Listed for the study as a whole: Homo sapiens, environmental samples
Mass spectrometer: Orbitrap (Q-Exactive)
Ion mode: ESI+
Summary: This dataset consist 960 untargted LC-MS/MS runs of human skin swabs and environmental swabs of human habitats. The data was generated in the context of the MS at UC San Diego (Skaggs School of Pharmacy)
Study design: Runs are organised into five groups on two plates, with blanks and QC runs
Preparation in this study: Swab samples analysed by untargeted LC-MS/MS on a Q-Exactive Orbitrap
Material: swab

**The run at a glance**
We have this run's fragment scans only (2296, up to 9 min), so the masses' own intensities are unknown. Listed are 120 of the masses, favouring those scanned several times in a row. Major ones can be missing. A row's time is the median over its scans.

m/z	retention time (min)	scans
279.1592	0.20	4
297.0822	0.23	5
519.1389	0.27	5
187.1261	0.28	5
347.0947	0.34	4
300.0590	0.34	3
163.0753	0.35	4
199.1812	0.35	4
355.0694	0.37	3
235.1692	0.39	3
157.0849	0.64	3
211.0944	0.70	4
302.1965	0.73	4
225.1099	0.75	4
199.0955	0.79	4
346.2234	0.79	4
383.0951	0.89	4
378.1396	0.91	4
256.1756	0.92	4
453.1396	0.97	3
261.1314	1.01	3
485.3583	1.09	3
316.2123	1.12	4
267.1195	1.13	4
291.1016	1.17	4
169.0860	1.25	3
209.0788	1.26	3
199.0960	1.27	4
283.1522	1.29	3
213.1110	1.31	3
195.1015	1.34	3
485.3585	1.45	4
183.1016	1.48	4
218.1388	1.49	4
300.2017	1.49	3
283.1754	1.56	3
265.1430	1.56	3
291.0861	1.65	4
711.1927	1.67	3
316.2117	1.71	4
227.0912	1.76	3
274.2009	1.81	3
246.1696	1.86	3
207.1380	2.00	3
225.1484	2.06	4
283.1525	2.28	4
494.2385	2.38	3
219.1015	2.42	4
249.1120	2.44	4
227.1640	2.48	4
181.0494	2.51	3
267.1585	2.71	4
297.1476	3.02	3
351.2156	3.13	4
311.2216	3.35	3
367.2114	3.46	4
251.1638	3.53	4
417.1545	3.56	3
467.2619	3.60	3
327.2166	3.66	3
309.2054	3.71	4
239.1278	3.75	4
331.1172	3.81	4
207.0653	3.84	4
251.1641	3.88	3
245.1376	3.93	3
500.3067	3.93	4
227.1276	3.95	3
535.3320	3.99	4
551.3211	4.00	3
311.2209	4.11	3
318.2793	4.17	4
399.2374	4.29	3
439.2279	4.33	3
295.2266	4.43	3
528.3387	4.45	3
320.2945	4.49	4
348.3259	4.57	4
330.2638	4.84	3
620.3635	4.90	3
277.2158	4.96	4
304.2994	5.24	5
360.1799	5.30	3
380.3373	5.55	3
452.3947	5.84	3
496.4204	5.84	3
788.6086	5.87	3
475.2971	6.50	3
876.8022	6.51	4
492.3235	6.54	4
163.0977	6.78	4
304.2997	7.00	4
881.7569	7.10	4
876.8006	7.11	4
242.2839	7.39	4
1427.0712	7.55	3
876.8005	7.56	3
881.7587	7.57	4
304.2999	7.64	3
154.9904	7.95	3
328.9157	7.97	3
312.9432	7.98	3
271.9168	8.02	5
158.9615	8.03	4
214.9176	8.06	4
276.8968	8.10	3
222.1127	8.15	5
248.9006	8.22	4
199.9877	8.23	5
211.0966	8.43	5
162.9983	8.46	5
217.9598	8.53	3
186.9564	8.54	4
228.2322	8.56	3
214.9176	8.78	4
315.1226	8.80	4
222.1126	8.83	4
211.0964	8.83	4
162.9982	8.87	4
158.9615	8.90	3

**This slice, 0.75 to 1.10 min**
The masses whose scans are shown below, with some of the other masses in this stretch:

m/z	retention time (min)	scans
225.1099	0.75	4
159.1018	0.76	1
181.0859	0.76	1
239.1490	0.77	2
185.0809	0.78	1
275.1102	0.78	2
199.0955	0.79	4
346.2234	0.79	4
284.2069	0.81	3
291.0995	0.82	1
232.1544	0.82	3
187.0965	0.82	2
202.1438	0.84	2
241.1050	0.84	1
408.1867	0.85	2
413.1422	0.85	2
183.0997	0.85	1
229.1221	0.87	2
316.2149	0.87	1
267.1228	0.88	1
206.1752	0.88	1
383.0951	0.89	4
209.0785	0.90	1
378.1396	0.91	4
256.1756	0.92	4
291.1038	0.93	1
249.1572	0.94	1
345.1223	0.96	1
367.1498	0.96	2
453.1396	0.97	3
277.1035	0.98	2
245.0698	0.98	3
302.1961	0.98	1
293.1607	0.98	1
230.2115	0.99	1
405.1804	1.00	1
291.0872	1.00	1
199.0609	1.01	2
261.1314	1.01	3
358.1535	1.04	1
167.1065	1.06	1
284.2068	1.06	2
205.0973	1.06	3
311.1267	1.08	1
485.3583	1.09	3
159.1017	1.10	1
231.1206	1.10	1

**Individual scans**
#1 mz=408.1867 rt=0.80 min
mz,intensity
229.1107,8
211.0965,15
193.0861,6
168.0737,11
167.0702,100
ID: Tentatively COc1cc(CC(O)CO)cc(OC)c1OC1OC(CO)C(O)C(O)C1O or a related isomer (C17H26O10, [M+NH4]+).
Peaks: m/z 167.0702 C9H11O3+ | m/z 193.0861 C11H13O3+ | m/z 211.0965 C11H15O4+ (C6H15NO6 lost)

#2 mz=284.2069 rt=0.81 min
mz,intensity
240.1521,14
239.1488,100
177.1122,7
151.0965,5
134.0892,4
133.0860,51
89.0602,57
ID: Tentatively 3,6,9,12,15-Pentaoxaheptadecan-1-ol, CCOCCOCCOCCOCCOCCO (C12H26O6, [M+NH4]+). Likely class: Organooxygen compounds.
Chance of each structure for C12H26O6 [M+NH4]+: 3,6,9,12,15-Pentaoxaheptadecan-1-ol, CCOCCOCCOCCOCCOCCO 0.55 | other 0.45
Peaks: m/z 89.0602 C4H9O2+ | m/z 133.0860 C6H13O3+ | m/z 151.0965 C6H15O4+ (C6H15NO2 lost) | m/z 239.1488 C10H23O6+ (C2H7N lost)

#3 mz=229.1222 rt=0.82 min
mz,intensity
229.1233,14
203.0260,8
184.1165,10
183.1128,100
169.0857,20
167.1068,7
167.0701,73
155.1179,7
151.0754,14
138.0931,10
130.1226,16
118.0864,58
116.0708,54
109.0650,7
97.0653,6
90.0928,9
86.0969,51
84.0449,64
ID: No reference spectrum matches. Formula: undetermined. Losses from the precursor: C6H6 to 151.0754. Small ions: 109.0650 C7H9O+, 97.0653 C6H9O+, 86.0969 C5H12N+. Often a marker: 86.0969 (leucine or isoleucine immonium); isomers are possible.

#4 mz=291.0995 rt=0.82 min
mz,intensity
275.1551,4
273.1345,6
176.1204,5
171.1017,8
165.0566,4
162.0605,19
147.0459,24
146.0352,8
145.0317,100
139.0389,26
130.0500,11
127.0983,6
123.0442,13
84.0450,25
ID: Tentatively Glutamyl-S-allylcysteine, C=CCSCC(NC(=O)CCC(N)C(=O)O)C(=O)O or a related isomer (C11H18N2O5S, [M+H]+). A better scan would help confirm this.
Chance of each structure for C11H18N2O5S [M+H]+: Glutamyl-S-allylcysteine, C=CCSCC(NC(=O)CCC(N)C(=O)O)C(=O)O 0.09 | CC=CSCC(NC(=O)CCC(N)C(=O)O)C(=O)O 0.07 | other 0.84
Peaks: m/z 84.0450 C4H6NO+ | m/z 123.0442 C7H7O2+ (C4H12N2O3S lost) | m/z 130.0500 C5H8NO3+ (C6H11NO2S lost) | m/z 139.0389 C7H7O3+ (C4H12N2O2S lost) | m/z 145.0317 C6H9O2S+ (C5H10N2O3 lost) | m/z 171.1017 C9H15O3+ (C2H4N2O2S lost)

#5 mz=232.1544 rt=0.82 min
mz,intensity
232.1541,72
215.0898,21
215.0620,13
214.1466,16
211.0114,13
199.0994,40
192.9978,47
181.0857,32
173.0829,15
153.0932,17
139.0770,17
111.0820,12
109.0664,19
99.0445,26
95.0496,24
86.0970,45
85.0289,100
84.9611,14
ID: Tentative composition C11H22NO4+. Some main peaks are unassigned, so the spectrum may be mixed.

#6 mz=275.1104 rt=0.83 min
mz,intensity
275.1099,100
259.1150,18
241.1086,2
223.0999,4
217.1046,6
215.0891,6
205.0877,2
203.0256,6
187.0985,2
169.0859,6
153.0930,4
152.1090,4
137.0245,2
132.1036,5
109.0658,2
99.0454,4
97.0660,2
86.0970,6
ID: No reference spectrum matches. Formula: undetermined. Losses from the precursor: C2H4O2 to 215.0891. Small ions: 86.0970 C5H12N+. Often a marker: 86.0970 (leucine or isoleucine immonium); isomers are possible.

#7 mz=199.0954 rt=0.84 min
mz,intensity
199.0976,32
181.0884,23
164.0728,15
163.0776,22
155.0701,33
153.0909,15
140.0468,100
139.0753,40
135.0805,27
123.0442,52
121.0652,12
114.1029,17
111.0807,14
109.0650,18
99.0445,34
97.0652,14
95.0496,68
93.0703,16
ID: Tentative composition C10H15O4+. A better scan would help confirm this.
Peaks: m/z 93.0703 C7H9+ (C3H6O4 lost) | m/z 95.0496 C6H7O+ (C4H8O3 lost) | m/z 97.0652 C6H9O+ (C4H6O3 lost) | m/z 99.0445 C5H7O2+ (C5H8O2 lost) | m/z 109.0650 C7H9O+ (C3H6O3 lost) | m/z 111.0807 C7H11O+ (C3H4O3 lost) | m/z 121.0652 C8H9O+ (C2H6O3 lost) | m/z 123.0442 C7H7O2+ (C3H8O2 lost) | m/z 135.0805 C9H11O+ (CH2O2 + H2O lost) | m/z 139.0753 C8H11O2+ (C2H4O2 lost) | m/z 140.0468 C7H8O3+• | m/z 153.0909 C9H13O2+ (CH2O2 lost) | m/z 155.0701 C8H11O3+ (C2H4O lost) | m/z 199.0976 precursor

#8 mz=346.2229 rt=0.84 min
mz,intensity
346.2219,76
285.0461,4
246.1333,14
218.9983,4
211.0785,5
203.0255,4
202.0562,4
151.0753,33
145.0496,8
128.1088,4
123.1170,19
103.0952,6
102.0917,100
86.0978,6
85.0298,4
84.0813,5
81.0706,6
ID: Tentative composition C17H32NO6+.
Peaks: m/z 81.0706 C6H9+ | m/z 84.0813 C5H10N+ | m/z 102.0917 C5H12NO+ | m/z 123.1170 C9H15+ | m/z 145.0496 C6H9O4+ | m/z 151.0753 C9H11O2+ | m/z 246.1333 C11H20NO5+ (C6H12O lost) | m/z 346.2219 precursor

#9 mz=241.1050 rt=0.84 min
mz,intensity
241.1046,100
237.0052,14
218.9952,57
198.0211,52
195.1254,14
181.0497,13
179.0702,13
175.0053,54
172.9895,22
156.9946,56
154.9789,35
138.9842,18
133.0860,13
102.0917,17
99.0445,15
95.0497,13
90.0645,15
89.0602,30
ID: Tentative composition C10H18NaO5+. This ion alone may not settle the call. Some main peaks are unassigned, so the spectrum may be mixed.

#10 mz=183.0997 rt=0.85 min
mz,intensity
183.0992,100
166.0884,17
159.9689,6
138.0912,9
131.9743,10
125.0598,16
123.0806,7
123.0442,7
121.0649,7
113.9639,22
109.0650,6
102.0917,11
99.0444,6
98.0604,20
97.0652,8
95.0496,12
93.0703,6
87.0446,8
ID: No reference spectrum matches. Formula: undetermined. Small ions: 123.0442 C7H7O2+, 109.0650 C7H9O+, 102.0917 C5H12NO+, 87.0446 C4H7O2+.

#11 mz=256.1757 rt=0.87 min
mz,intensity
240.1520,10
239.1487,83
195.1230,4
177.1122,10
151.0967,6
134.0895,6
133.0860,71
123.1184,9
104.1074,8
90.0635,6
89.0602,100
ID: [M+NH4]+ of C10H22O6, probably pentaethylene glycol, OCCOCCOCCOCCOCCO. Likely class: Organooxygen compounds.
Chance of each structure for C10H22O6 [M+NH4]+: pentaethylene glycol, OCCOCCOCCOCCOCCO 0.89 | other 0.11
Peaks: m/z 89.0602 C4H9O2+ | m/z 133.0860 C6H13O3+ | m/z 151.0967 C6H15O4+ (C4H11NO2 lost) | m/z 177.1122 C8H17O4+ | m/z 195.1230 C8H19O5+ (C2H7NO lost) | m/z 239.1487 C10H23O6+ (NH3 lost)

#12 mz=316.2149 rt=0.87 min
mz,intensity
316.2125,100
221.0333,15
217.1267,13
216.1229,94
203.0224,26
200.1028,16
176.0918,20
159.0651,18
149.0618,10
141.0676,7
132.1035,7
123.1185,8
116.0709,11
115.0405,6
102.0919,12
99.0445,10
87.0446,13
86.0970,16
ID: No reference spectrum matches. Formula: undetermined. Small ions: 116.0709 C5H10NO2+, 102.0919 C5H12NO+, 99.0445 C5H7O2+, 87.0446 C4H7O2+, 86.0970 C5H12N+. Often a marker: 86.0970 (leucine or isoleucine immonium); isomers are possible.

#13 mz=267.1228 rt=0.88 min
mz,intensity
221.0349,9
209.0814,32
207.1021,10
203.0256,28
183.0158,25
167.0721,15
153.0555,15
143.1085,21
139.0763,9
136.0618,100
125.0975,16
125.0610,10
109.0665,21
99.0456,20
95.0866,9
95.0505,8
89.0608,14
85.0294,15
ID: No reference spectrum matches. Formula: undetermined. Losses from the precursor: C2H4O2 to 207.1021. Small ions: 153.0555 C8H9O3+, 139.0763 C8H11O2+.

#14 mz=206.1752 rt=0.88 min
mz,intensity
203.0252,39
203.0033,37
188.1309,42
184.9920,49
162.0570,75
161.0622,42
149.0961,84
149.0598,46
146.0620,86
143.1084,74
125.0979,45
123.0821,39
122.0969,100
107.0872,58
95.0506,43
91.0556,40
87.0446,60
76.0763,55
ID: Tentative composition C10H24NO3+. Some main peaks are unassigned, so the spectrum may be mixed.

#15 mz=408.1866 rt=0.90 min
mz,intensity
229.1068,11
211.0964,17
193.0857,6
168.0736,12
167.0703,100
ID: Tentatively COc1cc(CC(O)CO)cc(OC)c1OC1OC(CO)C(O)C(O)C1O or a related isomer (C17H26O10, [M+NH4]+).
Peaks: m/z 167.0703 C9H11O3+ | m/z 193.0857 C11H13O3+ | m/z 211.0964 C11H15O4+ (C6H15NO6 lost) | m/z 229.1068 C11H17O5+ (C6H13NO5 lost)

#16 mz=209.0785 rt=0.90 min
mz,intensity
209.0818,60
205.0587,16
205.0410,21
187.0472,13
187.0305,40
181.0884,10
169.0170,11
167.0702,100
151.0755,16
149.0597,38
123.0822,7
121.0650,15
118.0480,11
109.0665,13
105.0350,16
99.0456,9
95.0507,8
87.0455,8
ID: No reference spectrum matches. Formula: undetermined.

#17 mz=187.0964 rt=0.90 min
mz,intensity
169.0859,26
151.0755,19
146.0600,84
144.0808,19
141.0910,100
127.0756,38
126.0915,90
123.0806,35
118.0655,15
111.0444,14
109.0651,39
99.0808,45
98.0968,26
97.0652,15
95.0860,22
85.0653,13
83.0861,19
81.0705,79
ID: Likely formula C9H14O4 ([M+H]+, ion C9H15O4+).
Peaks: m/z 81.0705 C6H9+ (C3H6O4 lost) | m/z 83.0861 C6H11+ (C3H4O4 lost) | m/z 85.0653 C5H9O+ (C4H6O3 lost) | m/z 95.0860 C7H11+ (C2H4O4 lost) | m/z 97.0652 C6H9O+ (C3H6O3 lost) | m/z 99.0808 C6H11O+ (C3H4O3 lost) | m/z 109.0651 C7H9O+ (C2H6O3 lost) | m/z 111.0444 C6H7O2+ (C3H8O2 lost) | m/z 123.0806 C8H11O+ (CH2O2 + H2O lost) | m/z 127.0756 C7H11O2+ (C2H4O2 lost) | m/z 141.0910 C8H13O2+ (CH2O2 lost) | m/z 151.0755 C9H11O2+ (2 H2O lost) | m/z 169.0859 C9H13O3+ (H2O lost)

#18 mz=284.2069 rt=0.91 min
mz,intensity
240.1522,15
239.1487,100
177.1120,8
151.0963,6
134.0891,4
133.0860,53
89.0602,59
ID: Tentatively 3,6,9,12,15-Pentaoxaheptadecan-1-ol, CCOCCOCCOCCOCCOCCO (C12H26O6, [M+NH4]+). Likely class: Organooxygen compounds.
Chance of each structure for C12H26O6 [M+NH4]+: 3,6,9,12,15-Pentaoxaheptadecan-1-ol, CCOCCOCCOCCOCCOCCO 0.55 | other 0.45
Peaks: m/z 89.0602 C4H9O2+ | m/z 133.0860 C6H13O3+ | m/z 151.0963 C6H15O4+ (C6H15NO2 lost) | m/z 239.1487 C10H23O6+ (C2H7N lost)

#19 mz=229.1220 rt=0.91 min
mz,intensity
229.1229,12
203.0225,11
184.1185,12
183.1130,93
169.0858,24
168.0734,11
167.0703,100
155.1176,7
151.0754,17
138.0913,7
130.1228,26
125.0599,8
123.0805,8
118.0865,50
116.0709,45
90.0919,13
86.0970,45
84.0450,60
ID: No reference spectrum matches. Formula: undetermined. Losses from the precursor: C6H6 to 151.0754. Small ions: 125.0599 C7H9O2+, 90.0919 C4H12NO+, 86.0970 C5H12N+. Often a marker: 86.0970 (leucine or isoleucine immonium); isomers are possible.

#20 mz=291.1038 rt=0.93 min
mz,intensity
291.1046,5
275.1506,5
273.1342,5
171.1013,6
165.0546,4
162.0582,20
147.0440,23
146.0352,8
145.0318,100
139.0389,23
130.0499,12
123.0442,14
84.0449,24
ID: Tentatively Glutamyl-S-allylcysteine, C=CCSCC(NC(=O)CCC(N)C(=O)O)C(=O)O or a related isomer (C11H18N2O5S, [M+H]+).
Chance of each structure for C11H18N2O5S [M+H]+: Glutamyl-S-allylcysteine, C=CCSCC(NC(=O)CCC(N)C(=O)O)C(=O)O 0.14 | CC=CSCC(NC(=O)CCC(N)C(=O)O)C(=O)O 0.11 | other 0.75
Peaks: m/z 84.0449 C4H6NO+ | m/z 123.0442 C7H7O2+ (C4H12N2O3S lost) | m/z 130.0499 C5H8NO3+ (C6H11NO2S lost) | m/z 139.0389 C7H7O3+ (C4H12N2O2S lost) | m/z 145.0318 C6H9O2S+ (C5H10N2O3 lost) | m/z 147.0440 C9H7O2+ | m/z 162.0582 C6H12NO2S+ (C5H7NO3 lost) | m/z 165.0546 C9H9O3+ | m/z 171.1013 C9H15O3+ (C2H4N2O2S lost) | m/z 291.1046 precursor

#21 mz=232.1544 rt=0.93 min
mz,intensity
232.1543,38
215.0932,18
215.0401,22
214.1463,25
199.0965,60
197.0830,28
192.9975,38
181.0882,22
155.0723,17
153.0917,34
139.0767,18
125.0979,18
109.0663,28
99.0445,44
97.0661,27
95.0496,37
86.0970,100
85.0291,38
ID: The ion is C11H22NO4+.

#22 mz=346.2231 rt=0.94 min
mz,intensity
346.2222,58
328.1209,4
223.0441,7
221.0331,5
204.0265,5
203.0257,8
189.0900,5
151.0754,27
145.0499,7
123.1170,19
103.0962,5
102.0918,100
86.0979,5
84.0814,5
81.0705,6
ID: Likely formula C17H31NO6 ([M+H]+, ion C17H32NO6+). A better scan would help confirm this.
Chance of each structure for C17H31NO6 [M+H]+: CC1(C)CC(O)CC(C)(C)N1CCOC(=O)CCC(=O)OCCO (in silico) 0.13 | COC(=O)CC(OCCN1C(C)(C)CC(O)CC1(C)C)C(=O)OC 0.04 | other 0.83
Peaks: m/z 81.0705 C6H9+ | m/z 84.0814 C5H10N+ | m/z 102.0918 C5H12NO+ | m/z 123.1170 C9H15+ | m/z 145.0499 C6H9O4+ | m/z 151.0754 C9H11O2+ | m/z 346.2222 precursor

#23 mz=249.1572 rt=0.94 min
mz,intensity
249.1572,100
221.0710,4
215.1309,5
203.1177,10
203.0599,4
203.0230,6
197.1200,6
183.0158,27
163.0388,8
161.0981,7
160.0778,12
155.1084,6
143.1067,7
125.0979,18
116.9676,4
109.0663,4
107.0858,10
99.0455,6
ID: The ion is C12H22N2NaO2+. A better scan would help confirm this.

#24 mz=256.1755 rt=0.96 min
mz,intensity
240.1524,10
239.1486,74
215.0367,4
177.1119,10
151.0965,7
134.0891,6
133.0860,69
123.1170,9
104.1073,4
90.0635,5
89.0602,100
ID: [M+NH4]+ of C10H22O6, probably pentaethylene glycol, OCCOCCOCCOCCOCCO. Likely class: Organooxygen compounds.
Chance of each structure for C10H22O6 [M+NH4]+: pentaethylene glycol, OCCOCCOCCOCCOCCO 0.89 | other 0.11
Peaks: m/z 89.0602 C4H9O2+ | m/z 123.1170 C9H15+ | m/z 133.0860 C6H13O3+ | m/z 151.0965 C6H15O4+ (C4H11NO2 lost) | m/z 177.1119 C8H17O4+ | m/z 239.1486 C10H23O6+ (NH3 lost)

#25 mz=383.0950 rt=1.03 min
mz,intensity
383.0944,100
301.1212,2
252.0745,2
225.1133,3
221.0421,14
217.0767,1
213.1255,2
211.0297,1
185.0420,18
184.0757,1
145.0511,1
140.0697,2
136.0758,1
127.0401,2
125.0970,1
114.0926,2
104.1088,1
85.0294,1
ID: Likely formula C15H20O10 ([M+Na]+, ion C15H20NaO10+). A better scan would help confirm this.
Peaks: m/z 85.0294 C4H5O2+ | m/z 125.0970 C8H13O+ | m/z 127.0401 C6H7O3+ | m/z 185.0420 C6H10NaO5+ (C9H10O5 lost) | m/z 221.0421 C9H10NaO5+ (C6H10O5 lost) | m/z 225.1133 C12H17O4+ (C3H3NaO6 lost) | m/z 383.0944 precursor

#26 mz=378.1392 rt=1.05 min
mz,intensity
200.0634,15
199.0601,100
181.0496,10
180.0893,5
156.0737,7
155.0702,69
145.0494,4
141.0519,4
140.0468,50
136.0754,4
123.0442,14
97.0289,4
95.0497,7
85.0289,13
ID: Appears at about the same time as scan 25, and together they fit one molecule, C15H20O10, as [M+Na]+ there and [M+NH4]+ here. Glucosyringic acid, COc1cc(C(=O)O)cc(OC)c1OC1OC(CO)C(O)C(O)C1O or a close isomer (C15H20O10, [M+NH4]+). Likely class: Tannins.
Chance of each structure for C15H20O10 [M+NH4]+: Glucosyringic acid, COc1cc(C(=O)O)cc(OC)c1OC1OC(CO)C(O)C(O)C1O 0.40 | Benzoic acid + 1O, 2MeO, O-Hex, COc1cc(C(=O)OC2OC(CO)C(O)C(O)C2O)cc(OC)c1O 0.12 | other 0.48
Peaks: m/z 85.0289 C4H5O2+ | m/z 95.0497 C6H7O+ | m/z 97.0289 C5H5O2+ | m/z 123.0442 C7H7O2+ | m/z 140.0468 C7H8O3+• | m/z 145.0494 C6H9O4+ | m/z 155.0702 C8H11O3+ | m/z 181.0496 C9H9O4+ (C6H15NO6 lost) | m/z 199.0601 C9H11O5+ (C6H13NO5 lost)

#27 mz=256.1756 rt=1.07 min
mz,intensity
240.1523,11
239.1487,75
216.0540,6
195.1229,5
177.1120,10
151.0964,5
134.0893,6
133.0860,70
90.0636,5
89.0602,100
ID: [M+NH4]+ of C10H22O6, probably pentaethylene glycol, OCCOCCOCCOCCOCCO. Likely class: Organooxygen compounds.
Chance of each structure for C10H22O6 [M+NH4]+: pentaethylene glycol, OCCOCCOCCOCCOCCO 0.90 | other 0.10
Peaks: m/z 89.0602 C4H9O2+ | m/z 133.0860 C6H13O3+ | m/z 151.0964 C6H15O4+ (C4H11NO2 lost) | m/z 177.1120 C8H17O4+ | m/z 195.1229 C8H19O5+ (C2H7NO lost) | m/z 239.1487 C10H23O6+ (NH3 lost)

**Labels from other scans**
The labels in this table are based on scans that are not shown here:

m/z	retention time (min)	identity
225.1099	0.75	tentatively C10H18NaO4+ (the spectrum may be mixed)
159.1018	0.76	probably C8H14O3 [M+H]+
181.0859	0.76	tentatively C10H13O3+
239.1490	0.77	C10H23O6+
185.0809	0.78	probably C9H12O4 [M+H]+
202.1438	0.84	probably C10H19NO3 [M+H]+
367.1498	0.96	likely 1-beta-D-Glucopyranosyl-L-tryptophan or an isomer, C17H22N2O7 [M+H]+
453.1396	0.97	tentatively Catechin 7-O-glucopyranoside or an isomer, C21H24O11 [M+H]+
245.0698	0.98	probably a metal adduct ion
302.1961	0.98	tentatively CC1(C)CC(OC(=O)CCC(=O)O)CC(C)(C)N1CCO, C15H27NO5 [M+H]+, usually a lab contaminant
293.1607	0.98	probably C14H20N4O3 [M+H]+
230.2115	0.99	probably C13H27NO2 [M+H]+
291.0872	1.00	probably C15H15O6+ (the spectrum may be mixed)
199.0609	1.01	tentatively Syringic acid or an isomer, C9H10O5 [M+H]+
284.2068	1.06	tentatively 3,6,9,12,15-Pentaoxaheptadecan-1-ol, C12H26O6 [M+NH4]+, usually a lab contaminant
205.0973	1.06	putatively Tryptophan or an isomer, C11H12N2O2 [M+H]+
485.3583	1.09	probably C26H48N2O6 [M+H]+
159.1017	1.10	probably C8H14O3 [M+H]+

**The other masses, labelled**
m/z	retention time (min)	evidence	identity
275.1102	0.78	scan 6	unlabelled
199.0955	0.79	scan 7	tentatively C10H15O4+
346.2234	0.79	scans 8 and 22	probably C17H31NO6 [M+H]+
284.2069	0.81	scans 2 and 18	tentatively 3,6,9,12,15-Pentaoxaheptadecan-1-ol, C12H26O6 [M+NH4]+, usually a lab contaminant
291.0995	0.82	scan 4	tentatively Glutamyl-S-allylcysteine or an isomer, C11H18N2O5S [M+H]+
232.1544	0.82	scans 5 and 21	tentatively C11H22NO4+ (the spectrum may be mixed)
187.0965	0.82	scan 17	probably C9H14O4 [M+H]+
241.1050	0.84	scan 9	tentatively C10H18NaO5+ (the spectrum may be mixed)
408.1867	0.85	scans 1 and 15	tentatively COc1cc(CC(O)CO)cc(OC)c1OC1OC(CO)C(O)C(O)C1O or an isomer, C17H26O10 [M+NH4]+
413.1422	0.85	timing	probably [M+Na]+ of the molecule that gives 408.1867 (tentatively COc1cc(CC(O)CO)cc(OC)c1OC1OC(CO)C(O)C(O)C1O or an isomer)
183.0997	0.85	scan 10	unlabelled
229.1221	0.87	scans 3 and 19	unlabelled
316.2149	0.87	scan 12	unlabelled
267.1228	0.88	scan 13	unlabelled
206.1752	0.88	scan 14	tentatively C10H24NO3+ (the spectrum may be mixed)
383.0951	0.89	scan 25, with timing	probably [M+Na]+ of the molecule that gives 378.1396 (Glucosyringic acid or an isomer)
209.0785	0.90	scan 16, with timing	probably [M+Na]+ of the molecule that gives 187.0965 (C9H14O4)
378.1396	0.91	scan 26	Glucosyringic acid or an isomer, C15H20O10 [M+NH4]+
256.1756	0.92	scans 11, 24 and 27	likely pentaethylene glycol, C10H22O6 [M+NH4]+, usually a lab contaminant
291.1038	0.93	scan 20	tentatively Glutamyl-S-allylcysteine or an isomer, C11H18N2O5S [M+H]+
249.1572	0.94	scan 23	probably C12H22N2NaO2+
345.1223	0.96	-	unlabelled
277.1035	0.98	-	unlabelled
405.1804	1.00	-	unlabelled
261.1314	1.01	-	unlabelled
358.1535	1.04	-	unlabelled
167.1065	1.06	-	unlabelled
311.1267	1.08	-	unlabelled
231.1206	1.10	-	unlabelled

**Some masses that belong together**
- At 0.82 min, 2 masses probably come from one molecule, C9H14O4: 187.0965 [M+H]+ and 209.0785 [M+Na]+.
- At 0.85 min, 2 masses probably come from one molecule, tentatively COc1cc(CC(O)CO)cc(OC)c1OC1OC(CO)C(O)C(O)C1O or an isomer (C17H26O10): 408.1867 [M+NH4]+ and 413.1422 [M+Na]+.
- At 0.91 min, 2 masses probably come from one molecule, Glucosyringic acid or an isomer (C15H20O10): 378.1396 [M+NH4]+ and 383.0951 [M+Na]+.